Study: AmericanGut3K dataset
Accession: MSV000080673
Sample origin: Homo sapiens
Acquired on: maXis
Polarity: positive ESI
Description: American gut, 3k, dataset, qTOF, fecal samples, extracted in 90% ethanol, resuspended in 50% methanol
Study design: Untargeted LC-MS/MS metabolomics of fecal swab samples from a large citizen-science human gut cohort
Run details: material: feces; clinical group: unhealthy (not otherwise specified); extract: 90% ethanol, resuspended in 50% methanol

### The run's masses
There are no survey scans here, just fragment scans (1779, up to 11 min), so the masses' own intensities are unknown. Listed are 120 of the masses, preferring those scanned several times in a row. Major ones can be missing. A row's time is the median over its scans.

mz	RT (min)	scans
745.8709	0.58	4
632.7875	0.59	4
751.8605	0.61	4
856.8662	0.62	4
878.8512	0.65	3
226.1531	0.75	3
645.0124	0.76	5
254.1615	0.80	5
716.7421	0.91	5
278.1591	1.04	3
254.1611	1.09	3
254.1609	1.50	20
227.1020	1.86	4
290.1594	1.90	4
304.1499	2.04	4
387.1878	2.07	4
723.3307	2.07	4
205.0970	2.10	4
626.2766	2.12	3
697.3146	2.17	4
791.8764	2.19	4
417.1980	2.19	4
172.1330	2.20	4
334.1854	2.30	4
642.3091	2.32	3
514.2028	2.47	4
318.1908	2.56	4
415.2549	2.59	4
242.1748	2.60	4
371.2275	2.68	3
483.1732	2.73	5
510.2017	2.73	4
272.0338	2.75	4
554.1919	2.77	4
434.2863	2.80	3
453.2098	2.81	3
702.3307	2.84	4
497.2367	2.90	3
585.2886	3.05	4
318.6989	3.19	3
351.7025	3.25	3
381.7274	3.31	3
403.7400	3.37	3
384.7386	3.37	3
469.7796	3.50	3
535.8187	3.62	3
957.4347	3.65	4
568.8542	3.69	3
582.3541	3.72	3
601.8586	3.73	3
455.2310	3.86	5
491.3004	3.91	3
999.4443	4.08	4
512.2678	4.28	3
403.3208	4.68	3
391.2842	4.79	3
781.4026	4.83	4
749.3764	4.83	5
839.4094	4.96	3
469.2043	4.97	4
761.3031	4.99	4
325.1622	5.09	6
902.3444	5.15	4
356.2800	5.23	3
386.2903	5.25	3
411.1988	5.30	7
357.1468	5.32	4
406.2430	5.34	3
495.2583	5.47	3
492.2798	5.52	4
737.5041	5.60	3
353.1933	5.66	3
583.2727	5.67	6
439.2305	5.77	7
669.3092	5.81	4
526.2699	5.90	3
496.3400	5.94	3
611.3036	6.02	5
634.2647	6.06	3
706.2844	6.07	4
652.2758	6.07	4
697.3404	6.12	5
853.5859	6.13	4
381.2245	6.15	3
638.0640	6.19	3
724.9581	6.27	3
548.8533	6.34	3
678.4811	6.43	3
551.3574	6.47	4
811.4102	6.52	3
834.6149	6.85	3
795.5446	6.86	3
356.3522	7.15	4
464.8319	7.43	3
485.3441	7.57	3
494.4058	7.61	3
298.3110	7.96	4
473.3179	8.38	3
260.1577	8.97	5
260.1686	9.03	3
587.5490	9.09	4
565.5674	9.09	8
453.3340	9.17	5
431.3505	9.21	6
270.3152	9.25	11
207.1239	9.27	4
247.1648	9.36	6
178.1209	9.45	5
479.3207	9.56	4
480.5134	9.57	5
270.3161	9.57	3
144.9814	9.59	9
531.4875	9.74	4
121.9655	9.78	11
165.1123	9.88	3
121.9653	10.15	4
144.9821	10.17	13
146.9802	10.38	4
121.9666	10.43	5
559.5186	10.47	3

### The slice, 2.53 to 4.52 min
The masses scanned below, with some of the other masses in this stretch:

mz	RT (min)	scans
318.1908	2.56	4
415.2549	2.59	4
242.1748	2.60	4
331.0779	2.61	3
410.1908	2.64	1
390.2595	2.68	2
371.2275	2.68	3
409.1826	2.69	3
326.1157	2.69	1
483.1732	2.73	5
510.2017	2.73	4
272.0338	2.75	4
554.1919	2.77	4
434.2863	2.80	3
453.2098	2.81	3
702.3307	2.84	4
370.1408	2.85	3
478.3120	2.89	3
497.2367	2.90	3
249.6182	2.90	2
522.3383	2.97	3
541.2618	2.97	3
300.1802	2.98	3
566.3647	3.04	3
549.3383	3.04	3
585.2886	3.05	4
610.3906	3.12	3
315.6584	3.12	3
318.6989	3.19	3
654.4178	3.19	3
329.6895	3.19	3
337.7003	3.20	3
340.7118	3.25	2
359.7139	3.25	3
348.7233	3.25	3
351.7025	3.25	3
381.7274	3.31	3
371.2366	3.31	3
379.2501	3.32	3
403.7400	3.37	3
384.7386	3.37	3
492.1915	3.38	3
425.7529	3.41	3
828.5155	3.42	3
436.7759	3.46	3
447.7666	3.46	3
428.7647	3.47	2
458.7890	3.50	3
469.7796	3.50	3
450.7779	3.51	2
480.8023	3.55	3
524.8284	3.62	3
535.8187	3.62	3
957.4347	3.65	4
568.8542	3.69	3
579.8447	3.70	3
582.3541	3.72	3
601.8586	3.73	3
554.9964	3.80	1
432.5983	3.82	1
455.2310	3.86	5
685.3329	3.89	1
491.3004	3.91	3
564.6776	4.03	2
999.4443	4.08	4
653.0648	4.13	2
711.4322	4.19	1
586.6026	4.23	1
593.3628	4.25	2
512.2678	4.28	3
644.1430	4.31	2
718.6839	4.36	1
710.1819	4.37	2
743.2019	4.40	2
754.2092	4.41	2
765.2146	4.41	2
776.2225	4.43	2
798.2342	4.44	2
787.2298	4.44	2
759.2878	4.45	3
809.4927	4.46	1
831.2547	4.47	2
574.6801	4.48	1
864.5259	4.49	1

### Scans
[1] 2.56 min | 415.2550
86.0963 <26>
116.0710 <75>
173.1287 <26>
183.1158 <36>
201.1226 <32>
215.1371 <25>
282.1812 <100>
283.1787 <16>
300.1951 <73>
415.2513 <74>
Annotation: Ion C19H35N4O6+, likely [M+H]+ of C19H34N4O6; structure open. Estimated probability 0.95. Likely class: Polypeptides.
Peaks:
m/z 86.0963 C5H12N+
m/z 116.0710 C5H10NO2+
m/z 173.1287 C8H17N2O2+
m/z 183.1158 C14H15+
m/z 201.1226 C9H17N2O3+
m/z 215.1371 C10H19N2O3+
m/z 282.1812 C14H24N3O3+
m/z 283.1787 C18H23N2O+
m/z 300.1951 C17H24N4O+•
m/z 415.2513 C19H35N4O6+ precursor
Possible structures for C19H34N4O6 [M+H]+ (probability):
CC(C)CC(N)C(=O)NC(CO)C(=O)NC(C(=O)N1CCCC1C(=O)O)C(C)C (in silico) (12%)
CCC(C)C(N)C(=O)NC(CO)C(=O)NC(C(=O)N1CCCC1C(=O)O)C(C)C (in silico) (7%)
none of these (81%)

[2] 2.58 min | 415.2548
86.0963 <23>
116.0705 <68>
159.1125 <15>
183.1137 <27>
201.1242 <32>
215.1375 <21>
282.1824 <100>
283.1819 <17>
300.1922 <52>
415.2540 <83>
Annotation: Ion C19H35N4O6+, likely [M+H]+ of C19H34N4O6; structure open. Estimated probability 0.96. Likely class: Polypeptides.
Peaks:
m/z 86.0963 C5H12N+
m/z 116.0705 C5H10NO2+
m/z 159.1125 C7H15N2O2+
m/z 201.1242 C12H15N3+•
m/z 215.1375 C10H19N2O3+
m/z 415.2540 C19H35N4O6+ precursor
Possible structures for C19H34N4O6 [M+H]+ (probability):
CC(C)CC(N)C(=O)NC(CO)C(=O)NC(C(=O)N1CCCC1C(=O)O)C(C)C (in silico) (12%)
CCC(C)C(N)C(=O)NC(CO)C(=O)NC(C(=O)N1CCCC1C(=O)O)C(C)C (in silico) (7%)
none of these (81%)

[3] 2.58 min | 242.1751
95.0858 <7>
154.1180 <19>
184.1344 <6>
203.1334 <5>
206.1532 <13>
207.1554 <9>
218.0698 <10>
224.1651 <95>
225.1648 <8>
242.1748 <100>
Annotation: Tentative composition C13H24NO3+. This scan alone may not settle the call. Estimated probability 0.76.
Peaks:
m/z 95.0858 C7H11+
m/z 206.1532 C13H20NO+
m/z 224.1651 C13H22NO2+
m/z 242.1748 C13H24NO3+ precursor

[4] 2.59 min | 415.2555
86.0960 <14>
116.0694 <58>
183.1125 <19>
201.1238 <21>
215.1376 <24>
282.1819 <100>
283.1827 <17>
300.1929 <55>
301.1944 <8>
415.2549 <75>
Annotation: Ion C19H35N4O6+, likely [M+H]+ of C19H34N4O6; structure open. Estimated probability 0.99. Likely class: Polypeptides.
Peaks:
m/z 86.0960 C5H12N+
m/z 116.0694 C5H10NO2+
m/z 183.1125 C9H15N2O2+
m/z 201.1238 C9H17N2O3+
m/z 215.1376 C10H19N2O3+
m/z 415.2549 C19H35N4O6+ precursor
Possible structures for C19H34N4O6 [M+H]+ (probability):
CC(C)CC(N)C(=O)NC(CO)C(=O)NC(C(=O)N1CCCC1C(=O)O)C(C)C (in silico) (12%)
CCC(C)C(N)C(=O)NC(CO)C(=O)NC(C(=O)N1CCCC1C(=O)O)C(C)C (in silico) (7%)
none of these (81%)

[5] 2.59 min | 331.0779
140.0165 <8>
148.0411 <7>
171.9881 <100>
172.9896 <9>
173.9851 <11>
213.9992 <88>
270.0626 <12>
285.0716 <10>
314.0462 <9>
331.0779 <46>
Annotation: Ion C13H19N2O4S2+, likely [M+H]+ of C13H18N2O4S2; structure open. Estimated probability 0.98. Likely class: Carboxylic acids and derivatives.
Peaks:
m/z 140.0165 C6H6NOS+
m/z 171.9881 C6H6NOS2+
m/z 173.9851 C5H4NO4S+
m/z 213.9992 C8H8NO2S2+
m/z 270.0626 C12H16NO2S2+
m/z 285.0716 C12H17N2O2S2+
m/z 331.0779 C13H19N2O4S2+ precursor

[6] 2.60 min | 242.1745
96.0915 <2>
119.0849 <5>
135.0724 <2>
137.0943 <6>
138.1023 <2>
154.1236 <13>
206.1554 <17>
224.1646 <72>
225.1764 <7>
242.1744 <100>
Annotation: Tentative composition C13H24NO3+. This scan alone may not settle the call. Estimated probability 0.75.
Peaks:
m/z 119.0849 C9H11+
m/z 224.1646 C13H22NO2+
m/z 242.1744 C13H24NO3+ precursor

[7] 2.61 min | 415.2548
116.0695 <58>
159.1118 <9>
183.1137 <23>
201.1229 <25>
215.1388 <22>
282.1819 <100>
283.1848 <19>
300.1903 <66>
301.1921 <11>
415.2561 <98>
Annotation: Ion C19H35N4O6+, likely [M+H]+ of C19H34N4O6; structure open. Estimated probability 0.98.
Peaks:
m/z 116.0695 C5H10NO2+
m/z 159.1118 C7H15N2O2+
m/z 201.1229 C9H17N2O3+
m/z 215.1388 C10H19N2O3+
m/z 300.1903 C14H26N3O4+
m/z 415.2561 C19H35N4O6+ precursor
Possible structures for C19H34N4O6 [M+H]+ (probability):
CC(C)CC(N)C(=O)NC(CO)C(=O)NC(C(=O)N1CCCC1C(=O)O)C(C)C (in silico) (12%)
CCC(C)C(N)C(=O)NC(CO)C(=O)NC(C(=O)N1CCCC1C(=O)O)C(C)C (in silico) (7%)
none of these (81%)

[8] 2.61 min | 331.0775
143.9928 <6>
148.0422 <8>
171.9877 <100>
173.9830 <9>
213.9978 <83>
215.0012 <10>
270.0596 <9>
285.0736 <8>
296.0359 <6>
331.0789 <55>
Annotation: Ion C13H19N2O4S2+, likely [M+H]+ of C13H18N2O4S2; structure open. Estimated probability 0.98. Likely class: Carboxylic acids and derivatives.
Peaks:
m/z 143.9928 C5H6NS2+
m/z 148.0422 C5H10NO2S+
m/z 171.9877 C6H6NOS2+
m/z 213.9978 C8H8NO2S2+
m/z 270.0596 C12H16NO2S2+
m/z 285.0736 C12H17N2O2S2+
m/z 331.0789 C13H19N2O4S2+ precursor

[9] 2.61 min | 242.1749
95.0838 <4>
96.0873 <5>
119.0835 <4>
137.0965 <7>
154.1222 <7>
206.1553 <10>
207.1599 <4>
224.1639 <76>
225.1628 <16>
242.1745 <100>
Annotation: Tentative composition C13H24NO3+. This scan alone may not settle the call. Estimated probability 0.77.
Peaks:
m/z 137.0965 C9H13O+
m/z 154.1222 C9H16NO+
m/z 224.1639 C13H22NO2+
m/z 242.1745 C13H24NO3+ precursor

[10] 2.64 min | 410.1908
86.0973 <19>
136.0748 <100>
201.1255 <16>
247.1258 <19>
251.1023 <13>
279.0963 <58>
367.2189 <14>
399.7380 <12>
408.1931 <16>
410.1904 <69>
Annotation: Tentative composition C19H28N3O7+. Estimated probability 0.58.
Peaks:
m/z 136.0748 C8H10NO+
m/z 251.1023 C12H15N2O4+
m/z 279.0963 C13H15N2O5+
m/z 410.1904 C19H28N3O7+ precursor
Possible structures for C19H27N3O7 [M+H]+ (probability):
Tyr-Asp-Leu, CC(C)CC(NC(=O)C(CC(=O)O)NC(=O)C(N)Cc1ccc(O)cc1)C(=O)O (21%)
Tyr-Asp-Ile, CCC(C)C(NC(=O)C(CC(=O)O)NC(=O)C(N)Cc1ccc(O)cc1)C(=O)O (13%)
Asp-Tyr-Ile, CCC(C)C(NC(=O)C(Cc1ccc(O)cc1)NC(=O)C(N)CC(=O)O)C(=O)O (3%)
none of these (63%)

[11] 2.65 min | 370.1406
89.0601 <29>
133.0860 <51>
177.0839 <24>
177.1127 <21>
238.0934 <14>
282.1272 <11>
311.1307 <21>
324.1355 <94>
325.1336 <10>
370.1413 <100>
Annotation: Likely CC(=O)NCC1CN(c2ccc(N(CCO)CC(=O)O)c(F)c2)C(=O)O1 (C16H20FN3O6, [M+H]+). Estimated probability 0.73. Likely class: Carboxylic acids and derivatives.
Peaks:
m/z 89.0601 C4H9O2+
m/z 238.0934 C11H14N2O4+•
m/z 282.1272 C15H19FO4+•
m/z 324.1355 C15H19FN3O4+
m/z 370.1413 C16H21FN3O6+ precursor
Possible structures for C16H20FN3O6 [M+H]+ (probability):
CC(=O)NCC1CN(c2ccc(N(CCO)CC(=O)O)c(F)c2)C(=O)O1 (73%)
none of these (27%)

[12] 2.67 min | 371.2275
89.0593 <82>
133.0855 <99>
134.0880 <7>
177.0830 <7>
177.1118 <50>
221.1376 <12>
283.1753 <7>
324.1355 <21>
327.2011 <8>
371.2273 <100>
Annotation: Ion formula C16H35O9+; adduct and structure open. Estimated probability 0.99. Likely class: Organooxygen compounds.
Peaks:
m/z 89.0593 C4H9O2+
m/z 221.1376 C10H21O5+
m/z 283.1753 C12H27O7+
m/z 327.2011 C14H31O8+
m/z 371.2273 C16H35O9+ precursor

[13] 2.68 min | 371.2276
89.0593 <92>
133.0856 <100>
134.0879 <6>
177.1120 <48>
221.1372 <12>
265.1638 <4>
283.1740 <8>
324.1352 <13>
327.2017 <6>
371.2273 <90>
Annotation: Ion formula C16H35O9+; adduct and structure open. Estimated probability 0.99. Likely class: Organooxygen compounds.
Peaks:
m/z 89.0593 C4H9O2+
m/z 221.1372 C10H21O5+
m/z 265.1638 C12H25O6+
m/z 283.1740 C12H27O7+
m/z 327.2017 C14H31O8+
m/z 371.2273 C16H35O9+ precursor

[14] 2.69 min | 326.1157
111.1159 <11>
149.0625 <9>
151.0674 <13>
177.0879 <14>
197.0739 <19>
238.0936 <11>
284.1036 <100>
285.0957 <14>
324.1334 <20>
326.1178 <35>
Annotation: [M+H]+ of C14H16FN3O5; best candidate, uncertain: CC(=O)NCC1CN(c2ccc(NCC(=O)O)c(F)c2)C(=O)O1. This scan alone may not settle the call. Estimated probability 0.51.
Peaks:
m/z 111.1159 C8H15+
m/z 238.0936 C11H14N2O4+•
m/z 284.1036 C12H15FN3O4+
Possible structures for C14H16FN3O5 [M+H]+ (probability):
CC(=O)NCC1CN(c2ccc(NCC(=O)O)c(F)c2)C(=O)O1 (51%)
none of these (49%)

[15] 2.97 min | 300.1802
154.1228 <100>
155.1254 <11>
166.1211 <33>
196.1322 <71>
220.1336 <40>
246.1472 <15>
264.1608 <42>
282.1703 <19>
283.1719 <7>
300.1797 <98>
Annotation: Ion formula C15H26NO5+; adduct and structure open. Estimated probability 1.00.
Peaks:
m/z 154.1228 C9H16NO+
m/z 166.1211 C10H16NO+
m/z 196.1322 C11H18NO2+
m/z 220.1336 C13H18NO2+
m/z 246.1472 C15H20NO2+
m/z 282.1703 C15H24NO4+
m/z 300.1797 C15H26NO5+ precursor

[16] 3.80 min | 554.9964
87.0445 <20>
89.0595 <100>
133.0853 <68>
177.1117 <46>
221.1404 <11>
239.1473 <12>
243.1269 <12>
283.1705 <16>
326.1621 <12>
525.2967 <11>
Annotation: By mass alone: 89.0595 C4H9O2+, 87.0445 C4H7O2+.

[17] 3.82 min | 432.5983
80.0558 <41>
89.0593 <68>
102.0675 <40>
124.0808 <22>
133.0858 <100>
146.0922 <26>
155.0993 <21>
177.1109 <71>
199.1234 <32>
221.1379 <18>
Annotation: By mass alone: 89.0593 C4H9O2+.

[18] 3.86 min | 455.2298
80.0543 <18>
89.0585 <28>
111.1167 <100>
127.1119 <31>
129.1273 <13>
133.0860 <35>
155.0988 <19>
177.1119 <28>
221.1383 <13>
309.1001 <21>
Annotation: By mass alone: 129.1273 C8H17O+, 127.1119 C8H15O+, 111.1167 C8H15+, 89.0585 C4H9O2+. Candidate ion formulas, none certain: C20H41O7P2+, score 0.14.

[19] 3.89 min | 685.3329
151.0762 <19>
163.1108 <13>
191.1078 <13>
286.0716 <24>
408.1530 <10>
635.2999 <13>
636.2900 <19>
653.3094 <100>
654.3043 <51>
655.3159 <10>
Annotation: No annotation.

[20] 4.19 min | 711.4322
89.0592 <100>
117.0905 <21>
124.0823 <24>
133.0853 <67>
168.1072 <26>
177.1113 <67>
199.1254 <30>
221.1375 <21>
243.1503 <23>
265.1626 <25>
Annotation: By mass alone: 89.0592 C4H9O2+.

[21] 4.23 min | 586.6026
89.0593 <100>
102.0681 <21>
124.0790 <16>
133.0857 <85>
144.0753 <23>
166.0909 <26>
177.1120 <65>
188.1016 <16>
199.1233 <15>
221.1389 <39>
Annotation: By mass alone: 89.0593 C4H9O2+.

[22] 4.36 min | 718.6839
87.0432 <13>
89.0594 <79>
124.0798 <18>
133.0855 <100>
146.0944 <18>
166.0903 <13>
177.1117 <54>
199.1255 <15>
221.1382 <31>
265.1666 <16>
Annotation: By mass alone: 89.0594 C4H9O2+, 87.0432 C4H7O2+.

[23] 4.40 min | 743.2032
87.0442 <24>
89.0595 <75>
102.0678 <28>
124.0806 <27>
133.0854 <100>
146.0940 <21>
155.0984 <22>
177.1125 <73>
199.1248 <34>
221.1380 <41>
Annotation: By mass alone: 89.0595 C4H9O2+, 87.0442 C4H7O2+.

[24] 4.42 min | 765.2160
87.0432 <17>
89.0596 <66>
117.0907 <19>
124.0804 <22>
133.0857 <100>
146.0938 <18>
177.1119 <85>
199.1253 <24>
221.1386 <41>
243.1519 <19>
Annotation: By mass alone: 89.0596 C4H9O2+, 87.0432 C4H7O2+.

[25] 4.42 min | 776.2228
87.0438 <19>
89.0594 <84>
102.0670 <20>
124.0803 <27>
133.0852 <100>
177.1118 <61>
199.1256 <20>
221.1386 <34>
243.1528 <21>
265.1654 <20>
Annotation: By mass alone: 89.0594 C4H9O2+, 87.0438 C4H7O2+.

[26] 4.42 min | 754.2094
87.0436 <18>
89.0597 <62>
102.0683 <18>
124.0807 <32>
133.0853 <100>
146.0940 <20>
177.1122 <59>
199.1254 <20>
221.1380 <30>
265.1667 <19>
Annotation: By mass alone: 89.0597 C4H9O2+, 87.0436 C4H7O2+.

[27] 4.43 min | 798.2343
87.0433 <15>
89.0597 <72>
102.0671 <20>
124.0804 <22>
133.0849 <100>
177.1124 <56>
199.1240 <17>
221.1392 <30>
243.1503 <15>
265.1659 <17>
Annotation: By mass alone: 89.0597 C4H9O2+, 87.0433 C4H7O2+.

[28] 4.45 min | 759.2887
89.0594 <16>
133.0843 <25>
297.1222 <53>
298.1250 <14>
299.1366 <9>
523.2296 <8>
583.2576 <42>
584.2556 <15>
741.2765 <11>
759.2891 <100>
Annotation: Ion C39H43N4O12+, likely [M+H]+ of C39H42N4O12; structure open. Estimated probability 0.86. Likely class: Tetrapyrroles and derivatives. This scan alone may not settle the call.
Peaks:
m/z 89.0594 C4H9O2+
m/z 297.1222 C17H17N2O3+
m/z 299.1366 C17H19N2O3+
m/z 741.2765 C39H41N4O11+
m/z 759.2891 C39H43N4O12+ precursor

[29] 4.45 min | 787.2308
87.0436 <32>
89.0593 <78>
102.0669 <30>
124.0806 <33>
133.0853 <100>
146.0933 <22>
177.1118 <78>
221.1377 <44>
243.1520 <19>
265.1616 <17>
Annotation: By mass alone: 89.0593 C4H9O2+, 87.0436 C4H7O2+.

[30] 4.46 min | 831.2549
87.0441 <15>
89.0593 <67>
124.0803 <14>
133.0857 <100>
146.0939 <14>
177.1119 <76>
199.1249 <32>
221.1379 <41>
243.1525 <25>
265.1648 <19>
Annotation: By mass alone: 89.0593 C4H9O2+, 87.0441 C4H7O2+.

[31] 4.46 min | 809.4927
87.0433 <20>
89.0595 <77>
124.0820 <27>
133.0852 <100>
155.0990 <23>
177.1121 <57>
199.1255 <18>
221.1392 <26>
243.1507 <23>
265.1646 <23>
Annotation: By mass alone: 89.0595 C4H9O2+, 87.0433 C4H7O2+.

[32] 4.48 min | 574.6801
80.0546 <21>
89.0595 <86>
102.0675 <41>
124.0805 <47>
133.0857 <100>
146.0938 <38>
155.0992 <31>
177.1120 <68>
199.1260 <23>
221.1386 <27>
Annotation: By mass alone: 89.0595 C4H9O2+.

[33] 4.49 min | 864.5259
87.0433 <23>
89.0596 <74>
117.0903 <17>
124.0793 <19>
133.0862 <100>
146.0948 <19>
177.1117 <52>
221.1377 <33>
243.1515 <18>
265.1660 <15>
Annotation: By mass alone: 89.0596 C4H9O2+, 87.0433 C4H7O2+.

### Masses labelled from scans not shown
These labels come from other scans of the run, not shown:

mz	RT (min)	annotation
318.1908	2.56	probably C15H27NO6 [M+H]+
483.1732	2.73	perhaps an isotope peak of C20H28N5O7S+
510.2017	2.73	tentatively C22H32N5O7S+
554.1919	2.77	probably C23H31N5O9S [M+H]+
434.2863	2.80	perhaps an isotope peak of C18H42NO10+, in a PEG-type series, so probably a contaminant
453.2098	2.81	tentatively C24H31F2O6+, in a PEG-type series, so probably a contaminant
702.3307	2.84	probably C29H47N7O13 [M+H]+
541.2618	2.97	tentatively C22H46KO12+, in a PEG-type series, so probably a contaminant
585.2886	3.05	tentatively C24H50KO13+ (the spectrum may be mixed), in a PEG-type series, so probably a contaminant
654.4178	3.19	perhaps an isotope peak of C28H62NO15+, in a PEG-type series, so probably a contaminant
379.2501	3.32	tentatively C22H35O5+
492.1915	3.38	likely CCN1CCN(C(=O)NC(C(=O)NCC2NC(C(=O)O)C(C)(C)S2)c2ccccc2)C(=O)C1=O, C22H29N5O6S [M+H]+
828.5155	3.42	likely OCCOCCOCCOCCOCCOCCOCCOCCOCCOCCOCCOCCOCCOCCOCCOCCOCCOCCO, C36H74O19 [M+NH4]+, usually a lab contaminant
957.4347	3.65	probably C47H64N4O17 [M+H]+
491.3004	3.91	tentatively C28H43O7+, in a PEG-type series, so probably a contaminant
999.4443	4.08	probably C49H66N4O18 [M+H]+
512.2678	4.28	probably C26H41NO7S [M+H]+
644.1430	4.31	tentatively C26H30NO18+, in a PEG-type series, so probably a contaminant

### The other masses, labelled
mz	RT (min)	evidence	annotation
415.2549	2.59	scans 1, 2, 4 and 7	probably C19H34N4O6 [M+H]+
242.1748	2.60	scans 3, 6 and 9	tentatively C13H24NO3+
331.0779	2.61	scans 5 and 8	probably C13H18N2O4S2 [M+H]+
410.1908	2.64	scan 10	tentatively C19H28N3O7+
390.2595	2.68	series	likely a PEG-type polymer or detergent, in a series 44.026 Da apart in neutral mass
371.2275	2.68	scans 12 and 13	C16H35O9+
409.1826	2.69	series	likely a PEG-type polymer or detergent, in a series 44.026 Da apart in neutral mass
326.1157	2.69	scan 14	tentatively CC(=O)NCC1CN(c2ccc(NCC(=O)O)c(F)c2)C(=O)O1, C14H16FN3O5 [M+H]+
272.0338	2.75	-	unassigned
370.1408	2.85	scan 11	likely CC(=O)NCC1CN(c2ccc(N(CCO)CC(=O)O)c(F)c2)C(=O)O1, C16H20FN3O6 [M+H]+
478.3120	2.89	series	likely a PEG-type polymer or detergent, in a series 44.026 Da apart in neutral mass
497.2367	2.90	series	likely a PEG-type polymer or detergent, in a series 44.026 Da apart in neutral mass
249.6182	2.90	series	likely a PEG-type polymer or detergent, in a series 44.026 Da apart in neutral mass
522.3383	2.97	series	likely a PEG-type polymer or detergent, in a series 44.026 Da apart in neutral mass
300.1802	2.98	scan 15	C15H26NO5+
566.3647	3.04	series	likely a PEG-type polymer or detergent, in a series 44.026 Da apart in neutral mass
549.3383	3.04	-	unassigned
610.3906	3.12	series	likely a PEG-type polymer or detergent, in a series 44.026 Da apart in neutral mass
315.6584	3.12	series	likely a PEG-type polymer or detergent, in a series 44.026 Da apart in neutral mass
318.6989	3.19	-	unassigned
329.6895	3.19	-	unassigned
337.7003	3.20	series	likely a PEG-type polymer or detergent, in a series 44.026 Da apart in neutral mass
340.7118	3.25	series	likely a PEG-type polymer or detergent, in a series 44.026 Da apart in neutral mass
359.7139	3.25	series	likely a PEG-type polymer or detergent, in a series 44.026 Da apart in neutral mass
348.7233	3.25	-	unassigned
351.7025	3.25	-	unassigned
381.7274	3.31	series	likely a PEG-type polymer or detergent, in a series 44.026 Da apart in neutral mass
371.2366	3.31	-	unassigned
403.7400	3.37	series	likely a PEG-type polymer or detergent, in a series 44.026 Da apart in neutral mass
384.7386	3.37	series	likely a PEG-type polymer or detergent, in a series 44.026 Da apart in neutral mass
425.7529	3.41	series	likely a PEG-type polymer or detergent, in a series 44.026 Da apart in neutral mass
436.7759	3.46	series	likely a PEG-type polymer or detergent, in a series 44.026 Da apart in neutral mass
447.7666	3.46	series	likely a PEG-type polymer or detergent, in a series 44.026 Da apart in neutral mass
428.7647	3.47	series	likely a PEG-type polymer or detergent, in a series 44.026 Da apart in neutral mass
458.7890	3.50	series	likely a PEG-type polymer or detergent, in a series 44.026 Da apart in neutral mass
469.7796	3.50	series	likely a PEG-type polymer or detergent, in a series 44.026 Da apart in neutral mass
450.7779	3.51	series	likely a PEG-type polymer or detergent, in a series 44.026 Da apart in neutral mass
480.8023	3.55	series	likely a PEG-type polymer or detergent, in a series 44.026 Da apart in neutral mass
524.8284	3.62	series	likely a PEG-type polymer or detergent, in a series 44.026 Da apart in neutral mass
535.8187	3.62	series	likely a PEG-type polymer or detergent, in a series 44.026 Da apart in neutral mass
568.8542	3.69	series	likely a PEG-type polymer or detergent, in a series 44.026 Da apart in neutral mass
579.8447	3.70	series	likely a PEG-type polymer or detergent, in a series 44.026 Da apart in neutral mass
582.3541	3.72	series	likely a PEG-type polymer or detergent, in a series 44.026 Da apart in neutral mass
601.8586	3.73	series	likely a PEG-type polymer or detergent, in a series 44.026 Da apart in neutral mass
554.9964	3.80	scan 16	unassigned
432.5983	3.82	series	likely a PEG-type polymer or detergent, in a series 44.026 Da apart in neutral mass
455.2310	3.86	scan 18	unassigned
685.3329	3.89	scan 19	unassigned
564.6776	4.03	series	likely a PEG-type polymer or detergent, in a series 44.026 Da apart in neutral mass
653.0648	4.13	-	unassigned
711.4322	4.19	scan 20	unassigned
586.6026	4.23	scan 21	unassigned
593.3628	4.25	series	likely a PEG-type polymer or detergent, in a series 44.026 Da apart in neutral mass
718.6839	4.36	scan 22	unassigned
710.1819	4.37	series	likely a PEG-type polymer or detergent, in a series 44.026 Da apart in neutral mass
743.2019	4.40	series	likely a PEG-type polymer or detergent, in a series 44.026 Da apart in neutral mass
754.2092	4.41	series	likely a PEG-type polymer or detergent, in a series 44.026 Da apart in neutral mass
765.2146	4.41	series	likely a PEG-type polymer or detergent, in a series 44.026 Da apart in neutral mass
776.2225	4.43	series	likely a PEG-type polymer or detergent, in a series 44.026 Da apart in neutral mass
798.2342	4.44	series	likely a PEG-type polymer or detergent, in a series 44.026 Da apart in neutral mass
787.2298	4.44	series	likely a PEG-type polymer or detergent, in a series 44.026 Da apart in neutral mass
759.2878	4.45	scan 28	probably C39H42N4O12 [M+H]+
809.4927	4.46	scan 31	unassigned
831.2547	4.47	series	likely a PEG-type polymer or detergent, in a series 44.026 Da apart in neutral mass
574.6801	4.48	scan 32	unassigned
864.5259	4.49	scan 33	unassigned